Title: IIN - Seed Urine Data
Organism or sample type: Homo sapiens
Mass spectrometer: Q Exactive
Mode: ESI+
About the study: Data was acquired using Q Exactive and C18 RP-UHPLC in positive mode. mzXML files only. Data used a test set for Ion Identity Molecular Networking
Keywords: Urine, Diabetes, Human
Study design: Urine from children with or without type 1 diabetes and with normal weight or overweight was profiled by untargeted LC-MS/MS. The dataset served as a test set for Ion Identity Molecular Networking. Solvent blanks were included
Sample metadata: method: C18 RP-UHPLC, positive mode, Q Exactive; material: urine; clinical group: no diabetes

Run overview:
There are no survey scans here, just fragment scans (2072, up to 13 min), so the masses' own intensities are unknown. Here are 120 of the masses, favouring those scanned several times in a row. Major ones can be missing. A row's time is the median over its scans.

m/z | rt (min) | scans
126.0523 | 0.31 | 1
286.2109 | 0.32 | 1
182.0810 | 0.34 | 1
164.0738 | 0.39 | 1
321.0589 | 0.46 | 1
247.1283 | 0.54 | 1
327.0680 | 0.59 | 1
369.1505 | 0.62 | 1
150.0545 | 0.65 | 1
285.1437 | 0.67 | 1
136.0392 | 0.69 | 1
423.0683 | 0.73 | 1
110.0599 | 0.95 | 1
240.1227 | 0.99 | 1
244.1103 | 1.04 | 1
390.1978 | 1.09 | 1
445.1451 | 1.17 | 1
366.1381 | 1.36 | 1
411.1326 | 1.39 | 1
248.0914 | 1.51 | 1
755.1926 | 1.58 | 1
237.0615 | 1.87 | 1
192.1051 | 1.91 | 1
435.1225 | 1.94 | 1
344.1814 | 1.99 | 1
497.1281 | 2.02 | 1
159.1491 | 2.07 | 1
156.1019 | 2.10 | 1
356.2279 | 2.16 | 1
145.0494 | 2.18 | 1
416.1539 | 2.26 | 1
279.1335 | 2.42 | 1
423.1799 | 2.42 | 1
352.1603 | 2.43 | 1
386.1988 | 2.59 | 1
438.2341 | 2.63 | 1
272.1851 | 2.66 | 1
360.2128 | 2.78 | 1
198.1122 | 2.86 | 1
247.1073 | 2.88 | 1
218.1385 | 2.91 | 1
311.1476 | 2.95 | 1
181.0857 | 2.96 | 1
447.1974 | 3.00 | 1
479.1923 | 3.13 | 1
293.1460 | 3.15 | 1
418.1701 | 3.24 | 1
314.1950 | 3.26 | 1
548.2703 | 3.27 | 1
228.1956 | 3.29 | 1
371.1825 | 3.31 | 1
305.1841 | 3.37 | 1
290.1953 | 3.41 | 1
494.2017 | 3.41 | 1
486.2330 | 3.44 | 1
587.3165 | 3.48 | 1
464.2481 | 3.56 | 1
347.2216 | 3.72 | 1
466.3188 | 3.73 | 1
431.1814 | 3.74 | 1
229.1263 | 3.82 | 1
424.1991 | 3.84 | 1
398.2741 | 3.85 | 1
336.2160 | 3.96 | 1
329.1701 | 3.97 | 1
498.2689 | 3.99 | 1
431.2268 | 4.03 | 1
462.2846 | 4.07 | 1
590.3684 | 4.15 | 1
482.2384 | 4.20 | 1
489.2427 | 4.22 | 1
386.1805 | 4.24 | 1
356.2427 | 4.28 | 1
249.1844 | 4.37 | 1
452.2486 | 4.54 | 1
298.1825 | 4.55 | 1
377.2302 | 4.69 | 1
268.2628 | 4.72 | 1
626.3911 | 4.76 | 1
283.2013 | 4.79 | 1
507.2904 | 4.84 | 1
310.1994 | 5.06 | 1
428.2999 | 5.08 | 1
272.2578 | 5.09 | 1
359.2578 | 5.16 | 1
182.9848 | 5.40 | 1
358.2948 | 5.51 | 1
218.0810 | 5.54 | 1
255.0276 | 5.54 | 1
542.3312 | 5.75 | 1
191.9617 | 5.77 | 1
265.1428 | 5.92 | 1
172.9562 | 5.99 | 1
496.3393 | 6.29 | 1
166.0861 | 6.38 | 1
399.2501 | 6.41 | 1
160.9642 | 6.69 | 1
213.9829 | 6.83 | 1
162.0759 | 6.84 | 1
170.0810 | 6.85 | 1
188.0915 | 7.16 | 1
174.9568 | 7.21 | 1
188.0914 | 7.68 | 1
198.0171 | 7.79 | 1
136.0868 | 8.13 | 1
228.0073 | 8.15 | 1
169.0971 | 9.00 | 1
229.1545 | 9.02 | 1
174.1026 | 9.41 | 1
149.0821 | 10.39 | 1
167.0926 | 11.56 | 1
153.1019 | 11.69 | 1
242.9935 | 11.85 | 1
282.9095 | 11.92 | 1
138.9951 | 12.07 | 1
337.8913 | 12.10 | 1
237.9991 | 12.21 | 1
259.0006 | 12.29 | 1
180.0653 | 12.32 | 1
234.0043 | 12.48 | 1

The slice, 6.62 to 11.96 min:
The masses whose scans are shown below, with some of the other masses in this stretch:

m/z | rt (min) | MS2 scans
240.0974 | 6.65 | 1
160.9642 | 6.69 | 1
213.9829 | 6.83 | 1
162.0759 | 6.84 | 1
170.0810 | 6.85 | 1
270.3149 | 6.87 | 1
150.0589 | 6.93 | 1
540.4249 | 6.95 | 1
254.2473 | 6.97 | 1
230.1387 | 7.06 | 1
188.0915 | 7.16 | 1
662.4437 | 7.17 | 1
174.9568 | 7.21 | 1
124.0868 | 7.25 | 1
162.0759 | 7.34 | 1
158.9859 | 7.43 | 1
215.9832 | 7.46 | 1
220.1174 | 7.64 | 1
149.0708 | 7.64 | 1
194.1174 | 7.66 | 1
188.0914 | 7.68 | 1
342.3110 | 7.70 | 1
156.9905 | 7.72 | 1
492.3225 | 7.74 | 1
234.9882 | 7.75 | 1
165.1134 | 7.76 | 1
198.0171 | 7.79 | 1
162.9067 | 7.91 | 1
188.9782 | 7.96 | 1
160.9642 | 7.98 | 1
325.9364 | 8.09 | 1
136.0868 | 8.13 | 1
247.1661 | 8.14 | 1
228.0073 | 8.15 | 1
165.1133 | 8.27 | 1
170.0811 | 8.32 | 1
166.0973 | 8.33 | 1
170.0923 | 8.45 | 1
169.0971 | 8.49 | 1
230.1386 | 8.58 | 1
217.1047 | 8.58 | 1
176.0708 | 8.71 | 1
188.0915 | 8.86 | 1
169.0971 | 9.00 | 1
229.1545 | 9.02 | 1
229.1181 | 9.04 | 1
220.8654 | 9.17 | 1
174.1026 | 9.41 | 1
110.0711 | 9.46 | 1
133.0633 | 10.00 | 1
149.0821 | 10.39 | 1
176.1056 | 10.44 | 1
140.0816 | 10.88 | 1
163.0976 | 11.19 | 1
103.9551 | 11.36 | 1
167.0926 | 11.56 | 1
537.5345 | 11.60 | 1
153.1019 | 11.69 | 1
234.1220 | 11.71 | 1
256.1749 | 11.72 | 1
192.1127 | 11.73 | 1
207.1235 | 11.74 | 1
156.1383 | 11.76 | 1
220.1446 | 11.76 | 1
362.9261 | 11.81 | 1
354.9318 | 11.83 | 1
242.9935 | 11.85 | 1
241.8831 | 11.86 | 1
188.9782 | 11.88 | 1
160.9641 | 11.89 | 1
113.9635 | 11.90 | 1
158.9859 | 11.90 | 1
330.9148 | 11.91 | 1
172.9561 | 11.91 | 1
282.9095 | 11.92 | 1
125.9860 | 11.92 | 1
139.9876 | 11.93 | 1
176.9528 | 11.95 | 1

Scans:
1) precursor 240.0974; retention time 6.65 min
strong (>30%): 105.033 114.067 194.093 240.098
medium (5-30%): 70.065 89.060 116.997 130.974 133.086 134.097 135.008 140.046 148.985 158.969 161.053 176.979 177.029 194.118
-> Best ion formula, uncertain: C10H14N3O4+. Confidence 0.52.
Peak formulas, by exact mass:
  70.065 = C4H8N+
  89.060 = C4H9O2+
  105.033 = C7H5O+
  114.067 = C4H8N3O+
  134.097 = C9H12N+
  140.046 = C5H6N3O2+
  177.029 = C8H5N2O3+
  194.093 = C9H12N3O2+ loss of CH2O2
  240.098 = C10H14N3O4+ precursor

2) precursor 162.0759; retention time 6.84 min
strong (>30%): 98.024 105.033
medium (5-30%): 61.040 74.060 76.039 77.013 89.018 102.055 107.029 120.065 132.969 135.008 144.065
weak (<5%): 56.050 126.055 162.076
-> Ion C6H12NO4+, likely [M+H]+ of C6H11NO4; structure open. Confidence 0.97.
Peak formulas, by exact mass:
  56.050 = C3H6N+
  74.060 = C3H8NO+ loss of C3H4O3
  76.039 = C2H6NO2+ loss of C4H6O2
  98.024 = C4H4NO2+
  102.055 = C4H8NO2+ loss of C2H4O2
  120.065 = C4H10NO3+ loss of C2H2O
  126.055 = C6H8NO2+ loss of 2 H2O
  144.065 = C6H10NO3+ loss of H2O
  162.076 = C6H12NO4+ precursor
Ranked candidates for C6H11NO4 [M+H]+:
  N-acetyl-threonine, CC(=O)NC(C(=O)O)C(C)O: 6%
  3-hydroxybutyroyl glycine, CC(O)CC(=O)NCC(=O)O: 4%
  not listed: 90%

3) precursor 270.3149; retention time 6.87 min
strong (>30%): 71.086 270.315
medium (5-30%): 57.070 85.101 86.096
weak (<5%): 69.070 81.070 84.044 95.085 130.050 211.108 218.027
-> The ion is C18H40N+. Confidence 1.00. Likely class: Organonitrogen compounds.
Peak formulas, by exact mass:
  57.070 = C4H9+
  69.070 = C5H9+
  71.086 = C5H11+
  85.101 = C6H13+
  86.096 = C5H12N+
  270.315 = C18H40N+ precursor

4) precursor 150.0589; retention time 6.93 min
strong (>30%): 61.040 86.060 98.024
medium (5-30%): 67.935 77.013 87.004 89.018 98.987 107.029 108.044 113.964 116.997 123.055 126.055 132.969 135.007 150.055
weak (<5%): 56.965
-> Fragments with one fitting formula: 86.060 C4H8NO+.

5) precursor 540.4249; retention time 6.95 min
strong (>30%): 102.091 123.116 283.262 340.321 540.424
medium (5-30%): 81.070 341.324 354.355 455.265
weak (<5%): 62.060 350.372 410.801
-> Ion C31H58NO6+, likely [M+H]+ of C31H57NO6; structure open. Confidence 0.94. Likely class: Fatty Acyls.
Peak formulas, by exact mass:
  62.060 = C2H8NO+
  81.070 = C6H9+
  102.091 = C5H12NO+
  123.116 = C9H15+
  283.262 = C18H35O2+
  340.321 = C21H42NO2+
  540.424 = C31H58NO6+ precursor
Ranked candidates for C31H57NO6 [M+H]+:
  CCCCCCCCCCCCCCCC(=O)OCCN1C(C)(C)CC(OC(=O)CCC(=O)O)CC1(C)C (in silico): 23%
  not listed: 77%

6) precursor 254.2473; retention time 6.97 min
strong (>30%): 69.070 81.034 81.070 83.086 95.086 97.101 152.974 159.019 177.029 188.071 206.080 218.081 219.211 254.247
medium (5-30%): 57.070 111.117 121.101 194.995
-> The ion is C16H32NO+. Confidence 0.97.
Peak formulas, by exact mass:
  57.070 = C4H9+
  69.070 = C5H9+
  81.034 = C5H5O+
  81.070 = C6H9+
  83.086 = C6H11+
  95.086 = C7H11+
  97.101 = C7H13+
  111.117 = C8H15+
  121.101 = C9H13+
  219.211 = C16H27+ loss of H2O + NH3
  254.247 = C16H32NO+ precursor

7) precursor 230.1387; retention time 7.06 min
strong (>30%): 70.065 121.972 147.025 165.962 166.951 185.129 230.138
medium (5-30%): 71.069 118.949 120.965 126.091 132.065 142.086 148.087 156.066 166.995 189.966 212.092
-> Best ion formula, uncertain: C11H20NO4+.

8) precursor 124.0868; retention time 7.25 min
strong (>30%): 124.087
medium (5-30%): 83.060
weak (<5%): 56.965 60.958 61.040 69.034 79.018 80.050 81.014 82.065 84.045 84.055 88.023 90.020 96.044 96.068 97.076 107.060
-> The ion is C6H10N3+. Confidence 1.00.
Peak formulas, by exact mass:
  80.050 = C5H6N+ loss of CH4N2
  82.065 = C5H8N+ loss of CH2N2
  83.060 = C4H7N2+ loss of C2H3N
  84.055 = C3H6N3+ loss of C3H4
  97.076 = C5H9N2+ loss of HCN
  107.060 = C6H7N2+ loss of NH3
  124.087 = C6H10N3+ precursor

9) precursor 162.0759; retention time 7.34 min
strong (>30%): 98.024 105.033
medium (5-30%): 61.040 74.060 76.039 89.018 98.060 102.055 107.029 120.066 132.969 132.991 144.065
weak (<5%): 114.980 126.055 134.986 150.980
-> Ion C6H12NO4+, likely [M+H]+ of C6H11NO4; structure open. Confidence 0.97.
Peak formulas, by exact mass:
  74.060 = C3H8NO+ loss of C3H4O3
  76.039 = C2H6NO2+ loss of C4H6O2
  98.024 = C4H4NO2+
  98.060 = C5H8NO+ loss of CH2O2 + H2O
  102.055 = C4H8NO2+ loss of C2H4O2
  120.066 = C4H10NO3+ loss of C2H2O
  126.055 = C6H8NO2+ loss of 2 H2O
  144.065 = C6H10NO3+ loss of H2O
Ranked candidates for C6H11NO4 [M+H]+:
  N-acetyl-threonine, CC(=O)NC(C(=O)O)C(C)O: 6%
  3-hydroxybutyroyl glycine, CC(O)CC(=O)NCC(=O)O: 4%
  not listed: 90%

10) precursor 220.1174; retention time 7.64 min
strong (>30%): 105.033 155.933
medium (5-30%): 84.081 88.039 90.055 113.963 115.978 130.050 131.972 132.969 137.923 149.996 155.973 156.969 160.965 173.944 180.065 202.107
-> Ion C9H18NO5+, likely [M+H]+ of C9H17NO5; structure open. Confidence 0.92.
Peak formulas, by exact mass:
  84.081 = C5H10N+
  88.039 = C3H6NO2+
  90.055 = C3H8NO2+
  105.033 = C7H5O+
  130.050 = C5H8NO3+ loss of C4H10O2
  202.107 = C9H16NO4+ loss of H2O
Ranked candidates for C9H17NO5 [M+H]+:
  pantothenic acid, CC(C)(CO)C(O)C(=O)NCCC(=O)O: 8%
  2-[(2,4-dihydroxy-3,3-dimethylbutanoyl)amino]propanoic acid, CC(NC(=O)C(O)C(C)(C)CO)C(=O)O: 5%
  not listed: 87%

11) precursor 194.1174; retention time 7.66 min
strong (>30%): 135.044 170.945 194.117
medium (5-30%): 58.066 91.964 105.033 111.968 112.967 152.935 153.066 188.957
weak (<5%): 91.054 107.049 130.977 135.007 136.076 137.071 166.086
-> The ion is C11H16NO2+. Confidence 0.96.
Peak formulas, by exact mass:
  58.066 = C3H8N+
  91.054 = C7H7+
  105.033 = C7H5O+ loss of C4H11NO
  107.049 = C7H7O+ loss of C4H9NO
  135.044 = C8H7O2+ loss of C3H9N
  136.076 = C8H10NO+ loss of C3H6O
  166.086 = C9H12NO2+ loss of C2H4
  194.117 = C11H16NO2+ precursor

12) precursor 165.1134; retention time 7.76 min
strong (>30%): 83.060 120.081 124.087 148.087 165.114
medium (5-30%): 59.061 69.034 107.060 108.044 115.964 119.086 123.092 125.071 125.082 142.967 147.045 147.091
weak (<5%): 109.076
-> The ion is C8H13N4+. Confidence 0.94.
Peak formulas, by exact mass:
  59.061 = C2H7N2+
  83.060 = C4H7N2+ loss of C4H6N2
  107.060 = C6H7N2+ loss of C2H6N2
  109.076 = C6H9N2+ loss of C2H4N2
  123.092 = C7H11N2+ loss of CH2N2
  124.087 = C6H10N3+ loss of C2H3N
  125.082 = C5H9N4+ loss of C3H4
  148.087 = C8H10N3+ loss of NH3
  165.114 = C8H13N4+ precursor

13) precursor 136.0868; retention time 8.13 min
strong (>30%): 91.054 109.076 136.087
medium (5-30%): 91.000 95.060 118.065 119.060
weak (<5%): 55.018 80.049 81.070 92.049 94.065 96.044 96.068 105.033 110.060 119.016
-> The ion is C7H10N3+. Confidence 1.00.
Peak formulas, by exact mass:
  80.049 = C5H6N+ loss of C2H4N2
  81.070 = C6H9+ loss of CHN3
  92.049 = C6H6N+ loss of CH4N2
  94.065 = C6H8N+ loss of CH2N2
  95.060 = C5H7N2+ loss of C2H3N
  109.076 = C6H9N2+ loss of HCN
  119.060 = C7H7N2+ loss of NH3
  136.087 = C7H10N3+ precursor

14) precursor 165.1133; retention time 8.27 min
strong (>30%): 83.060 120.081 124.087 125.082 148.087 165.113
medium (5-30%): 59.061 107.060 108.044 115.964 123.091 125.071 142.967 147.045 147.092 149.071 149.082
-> The ion is C8H13N4+. Confidence 0.94.
Peak formulas, by exact mass:
  59.061 = C2H7N2+
  83.060 = C4H7N2+ loss of C4H6N2
  107.060 = C6H7N2+ loss of C2H6N2
  123.091 = C7H11N2+ loss of CH2N2
  124.087 = C6H10N3+ loss of C2H3N
  125.082 = C5H9N4+ loss of C3H4
  148.087 = C8H10N3+ loss of NH3
  149.082 = C7H9N4+ loss of CH4
  165.113 = C8H13N4+ precursor

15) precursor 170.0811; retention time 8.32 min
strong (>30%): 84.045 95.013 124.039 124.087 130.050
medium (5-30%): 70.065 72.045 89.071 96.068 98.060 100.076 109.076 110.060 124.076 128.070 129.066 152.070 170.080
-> The ion is C8H12NO3+. Confidence 1.00.
Peak formulas, by exact mass:
  70.065 = C4H8N+
  72.045 = C3H6NO+ loss of C5H6O2
  84.045 = C4H6NO+ loss of C4H6O2
  95.013 = C5H3O2+ loss of C3H9NO
  98.060 = C5H8NO+ loss of C3H4O2
  100.076 = C5H10NO+ loss of C3H2O2
  110.060 = C6H8NO+ loss of C2H4O2
  124.039 = C6H6NO2+ loss of C2H6O
  124.076 = C7H10NO+ loss of CH2O2
  128.070 = C6H10NO2+ loss of C2H2O
  130.050 = C5H8NO3+ loss of C3H4
  152.070 = C8H10NO2+ loss of H2O
  170.080 = C8H12NO3+ precursor

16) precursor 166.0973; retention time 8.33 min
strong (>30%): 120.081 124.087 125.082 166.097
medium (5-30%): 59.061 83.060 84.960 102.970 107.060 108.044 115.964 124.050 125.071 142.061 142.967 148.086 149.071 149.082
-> Ion C8H12N3O+, likely [M+H]+ of C8H11N3O; structure open. Confidence 0.95.
Peak formulas, by exact mass:
  59.061 = C2H7N2+
  83.060 = C4H7N2+ loss of C4H5NO
  107.060 = C6H7N2+ loss of C2H5NO
  108.044 = C6H6NO+ loss of C2H6N2
  124.050 = C5H6N3O+ loss of C3H6
  124.087 = C6H10N3+ loss of C2H2O
  125.071 = C6H9N2O+ loss of C2H3N
  148.086 = C8H10N3+ loss of H2O
  149.071 = C8H9N2O+ loss of NH3
  166.097 = C8H12N3O+ precursor
Ranked candidates for C8H11N3O [M+H]+:
  CC(=O)Nc1cc(C)cc(N)n1 (in silico): 5%
  CC(=O)Nc1ccc(C)c(N)n1 (in silico): 3%
  CC(=O)Nc1nc(N)ccc1C (in silico): 3%
  not listed: 89%

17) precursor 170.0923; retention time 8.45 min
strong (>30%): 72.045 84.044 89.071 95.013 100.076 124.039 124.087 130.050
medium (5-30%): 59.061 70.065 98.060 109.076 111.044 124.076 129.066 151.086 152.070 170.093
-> Ion C7H12N3O2+, likely [M+H]+ of C7H11N3O2; structure open. Confidence 0.94. Likely class: Carboxylic acids and derivatives.
Peak formulas, by exact mass:
  59.061 = C2H7N2+
  70.065 = C4H8N+
  72.045 = C3H6NO+ loss of C4H6N2O
  84.044 = C4H6NO+ loss of C3H6N2O
  89.071 = C3H9N2O+ loss of C4H3NO
  95.013 = C5H3O2+ loss of C2H9N3
  98.060 = C5H8NO+ loss of C2H4N2O
  100.076 = C5H10NO+ loss of C2H2N2O
  109.076 = C6H9N2+ loss of CH3NO2
  111.044 = C6H7O2+ loss of CH5N3
  124.039 = C6H6NO2+ loss of CH6N2
  124.087 = C6H10N3+ loss of CH2O2
  129.066 = C5H9N2O2+ loss of C2H3N
  170.093 = C7H12N3O2+ precursor
Ranked candidates:
  3-methylhistidine, C[n+]1c[nH]cc1CC(N)C(=O)O as [M+H]+: 7%
  1-Methyl-L-histidine, Cn1cnc(CC(N)C(=O)O)c1 as [M+H]+: 6%
  not listed: 87%

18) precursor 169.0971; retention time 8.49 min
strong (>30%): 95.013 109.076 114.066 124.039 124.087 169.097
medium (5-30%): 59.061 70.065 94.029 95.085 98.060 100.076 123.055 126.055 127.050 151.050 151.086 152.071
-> Ion C8H13N2O2+, likely [M+H]+ of C8H12N2O2; structure open. Confidence 0.94.
Peak formulas, by exact mass:
  59.061 = C2H7N2+
  70.065 = C4H8N+ loss of C4H5NO2
  94.029 = C5H4NO+ loss of C3H9NO
  95.013 = C5H3O2+ loss of C3H10N2
  95.085 = C7H11+ loss of CH2N2O2
  98.060 = C5H8NO+ loss of C3H5NO
  100.076 = C5H10NO+ loss of C3H3NO
  109.076 = C6H9N2+ loss of C2H4O2
  123.055 = C6H7N2O+ loss of C2H6O
  124.039 = C6H6NO2+ loss of C2H7N
  126.055 = C6H8NO2+ loss of C2H5N
  127.050 = C5H7N2O2+ loss of C3H6
  151.086 = C8H11N2O+ loss of H2O
  152.071 = C8H10NO2+ loss of NH3
  169.097 = C8H13N2O2+ precursor
Ranked candidates for C8H12N2O2 [M+H]+:
  N-(3-aminopropyl)furan-2-carboxamide, NCCCNC(=O)c1ccco1: 49%
  not listed: 51%

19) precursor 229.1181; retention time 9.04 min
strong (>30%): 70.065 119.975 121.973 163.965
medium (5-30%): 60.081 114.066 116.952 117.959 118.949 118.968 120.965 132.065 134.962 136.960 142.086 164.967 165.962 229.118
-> The ion is C10H17N2O4+. This ion alone may not settle the call.

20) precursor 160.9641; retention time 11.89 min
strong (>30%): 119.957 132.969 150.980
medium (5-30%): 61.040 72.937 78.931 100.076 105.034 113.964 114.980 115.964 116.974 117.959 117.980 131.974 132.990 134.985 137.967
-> Reads as inorganic or metal-containing ion. Confidence 0.80.

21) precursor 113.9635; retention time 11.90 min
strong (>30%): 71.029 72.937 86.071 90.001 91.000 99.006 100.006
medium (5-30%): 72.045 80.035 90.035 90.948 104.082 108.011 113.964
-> Unassigned.

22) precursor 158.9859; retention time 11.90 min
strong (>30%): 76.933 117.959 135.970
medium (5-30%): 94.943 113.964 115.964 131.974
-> Reads as inorganic or metal-containing ion. Confidence 0.80.

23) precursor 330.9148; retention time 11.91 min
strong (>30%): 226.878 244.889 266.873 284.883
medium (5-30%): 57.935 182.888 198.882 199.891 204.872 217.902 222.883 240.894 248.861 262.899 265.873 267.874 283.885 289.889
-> Reads as inorganic or metal-containing ion. Confidence 0.80.

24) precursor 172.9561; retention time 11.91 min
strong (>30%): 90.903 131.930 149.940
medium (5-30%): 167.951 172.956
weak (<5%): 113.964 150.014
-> Reads as inorganic or metal-containing ion. Confidence 0.80.

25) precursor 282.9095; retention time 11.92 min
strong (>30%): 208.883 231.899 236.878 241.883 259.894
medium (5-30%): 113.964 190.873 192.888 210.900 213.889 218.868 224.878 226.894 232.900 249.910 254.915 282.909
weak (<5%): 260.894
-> Reads as inorganic or metal-containing ion. Confidence 0.80.

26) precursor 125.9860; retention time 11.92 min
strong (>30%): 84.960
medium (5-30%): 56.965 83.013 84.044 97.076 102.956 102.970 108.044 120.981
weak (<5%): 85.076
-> Reads as calcium adduct ion (CaC3H4NO2+). Confidence 0.65.

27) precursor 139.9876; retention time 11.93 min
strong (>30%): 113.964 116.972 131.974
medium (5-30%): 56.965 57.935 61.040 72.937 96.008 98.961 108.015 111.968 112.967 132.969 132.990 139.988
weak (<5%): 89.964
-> Reads as inorganic or metal-containing ion. Confidence 0.80.

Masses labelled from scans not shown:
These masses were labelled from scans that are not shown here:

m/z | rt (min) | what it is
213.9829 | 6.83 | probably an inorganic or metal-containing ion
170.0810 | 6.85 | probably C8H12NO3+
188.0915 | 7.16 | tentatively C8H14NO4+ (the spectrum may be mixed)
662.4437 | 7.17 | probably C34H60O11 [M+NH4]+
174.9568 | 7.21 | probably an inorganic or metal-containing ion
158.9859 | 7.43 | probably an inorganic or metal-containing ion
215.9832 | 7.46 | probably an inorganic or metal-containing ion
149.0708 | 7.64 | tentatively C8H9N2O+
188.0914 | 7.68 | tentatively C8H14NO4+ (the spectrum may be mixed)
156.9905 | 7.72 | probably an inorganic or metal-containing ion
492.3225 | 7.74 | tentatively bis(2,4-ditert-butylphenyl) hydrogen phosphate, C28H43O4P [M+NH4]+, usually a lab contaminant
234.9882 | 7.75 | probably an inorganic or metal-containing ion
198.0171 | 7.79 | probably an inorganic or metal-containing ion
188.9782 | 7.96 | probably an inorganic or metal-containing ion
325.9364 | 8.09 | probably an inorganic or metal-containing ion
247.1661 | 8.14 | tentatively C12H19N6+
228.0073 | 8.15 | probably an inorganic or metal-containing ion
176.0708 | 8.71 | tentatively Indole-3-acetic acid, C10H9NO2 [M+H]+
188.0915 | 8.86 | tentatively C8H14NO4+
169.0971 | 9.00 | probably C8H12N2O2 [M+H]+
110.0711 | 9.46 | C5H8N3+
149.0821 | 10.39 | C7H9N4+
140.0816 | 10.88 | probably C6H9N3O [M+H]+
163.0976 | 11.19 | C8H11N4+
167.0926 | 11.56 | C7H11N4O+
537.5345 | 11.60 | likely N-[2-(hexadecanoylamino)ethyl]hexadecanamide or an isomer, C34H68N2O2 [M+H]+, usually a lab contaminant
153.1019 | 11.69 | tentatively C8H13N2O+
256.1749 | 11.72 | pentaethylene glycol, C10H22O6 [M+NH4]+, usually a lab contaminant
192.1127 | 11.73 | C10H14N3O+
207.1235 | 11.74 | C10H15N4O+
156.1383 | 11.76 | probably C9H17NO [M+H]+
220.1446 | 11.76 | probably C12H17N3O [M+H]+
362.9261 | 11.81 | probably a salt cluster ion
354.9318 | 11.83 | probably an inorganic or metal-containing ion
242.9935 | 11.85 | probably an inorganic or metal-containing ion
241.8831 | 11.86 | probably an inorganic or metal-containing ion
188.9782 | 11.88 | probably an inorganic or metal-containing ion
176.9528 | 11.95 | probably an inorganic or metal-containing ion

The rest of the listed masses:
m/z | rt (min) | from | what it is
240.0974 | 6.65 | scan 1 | tentatively C10H14N3O4+
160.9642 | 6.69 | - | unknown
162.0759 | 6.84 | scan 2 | probably C6H11NO4 [M+H]+
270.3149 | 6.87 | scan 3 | C18H40N+
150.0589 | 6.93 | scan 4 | unknown
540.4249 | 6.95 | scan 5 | probably C31H57NO6 [M+H]+
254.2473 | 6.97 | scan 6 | C16H32NO+
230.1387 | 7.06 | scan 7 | tentatively C11H20NO4+
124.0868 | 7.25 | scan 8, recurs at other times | C6H10N3+ (perhaps background, or a peak's tail)
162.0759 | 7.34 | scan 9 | probably C6H11NO4 [M+H]+
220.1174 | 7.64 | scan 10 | probably C9H17NO5 [M+H]+
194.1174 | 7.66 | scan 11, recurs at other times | C11H16NO2+ (perhaps background, or a peak's tail)
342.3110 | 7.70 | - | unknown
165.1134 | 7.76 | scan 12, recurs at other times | C8H13N4+ (perhaps background, or a peak's tail)
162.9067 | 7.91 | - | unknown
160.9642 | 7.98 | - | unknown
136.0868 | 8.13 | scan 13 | C7H10N3+
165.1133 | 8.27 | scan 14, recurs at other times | C8H13N4+ (perhaps background, or a peak's tail)
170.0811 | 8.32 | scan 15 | C8H12NO3+
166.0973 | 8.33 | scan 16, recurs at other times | probably C8H11N3O [M+H]+ (perhaps background, or a peak's tail)
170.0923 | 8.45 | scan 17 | probably C7H11N3O2 [M+H]+
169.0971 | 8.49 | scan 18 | probably C8H12N2O2 [M+H]+
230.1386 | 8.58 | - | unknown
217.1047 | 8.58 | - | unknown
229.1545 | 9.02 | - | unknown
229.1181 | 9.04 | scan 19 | probably C10H17N2O4+
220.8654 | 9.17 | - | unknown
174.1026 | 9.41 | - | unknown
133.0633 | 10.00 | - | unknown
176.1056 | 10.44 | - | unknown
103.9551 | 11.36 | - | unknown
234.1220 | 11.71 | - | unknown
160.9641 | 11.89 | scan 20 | probably an inorganic or metal-containing ion
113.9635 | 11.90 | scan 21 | unknown
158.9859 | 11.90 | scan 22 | probably an inorganic or metal-containing ion
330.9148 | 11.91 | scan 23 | probably an inorganic or metal-containing ion
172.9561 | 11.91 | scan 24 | probably an inorganic or metal-containing ion
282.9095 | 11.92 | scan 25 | probably an inorganic or metal-containing ion
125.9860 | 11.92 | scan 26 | probably a calcium adduct ion
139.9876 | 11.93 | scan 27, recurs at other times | probably an inorganic or metal-containing ion (perhaps background, or a peak's tail)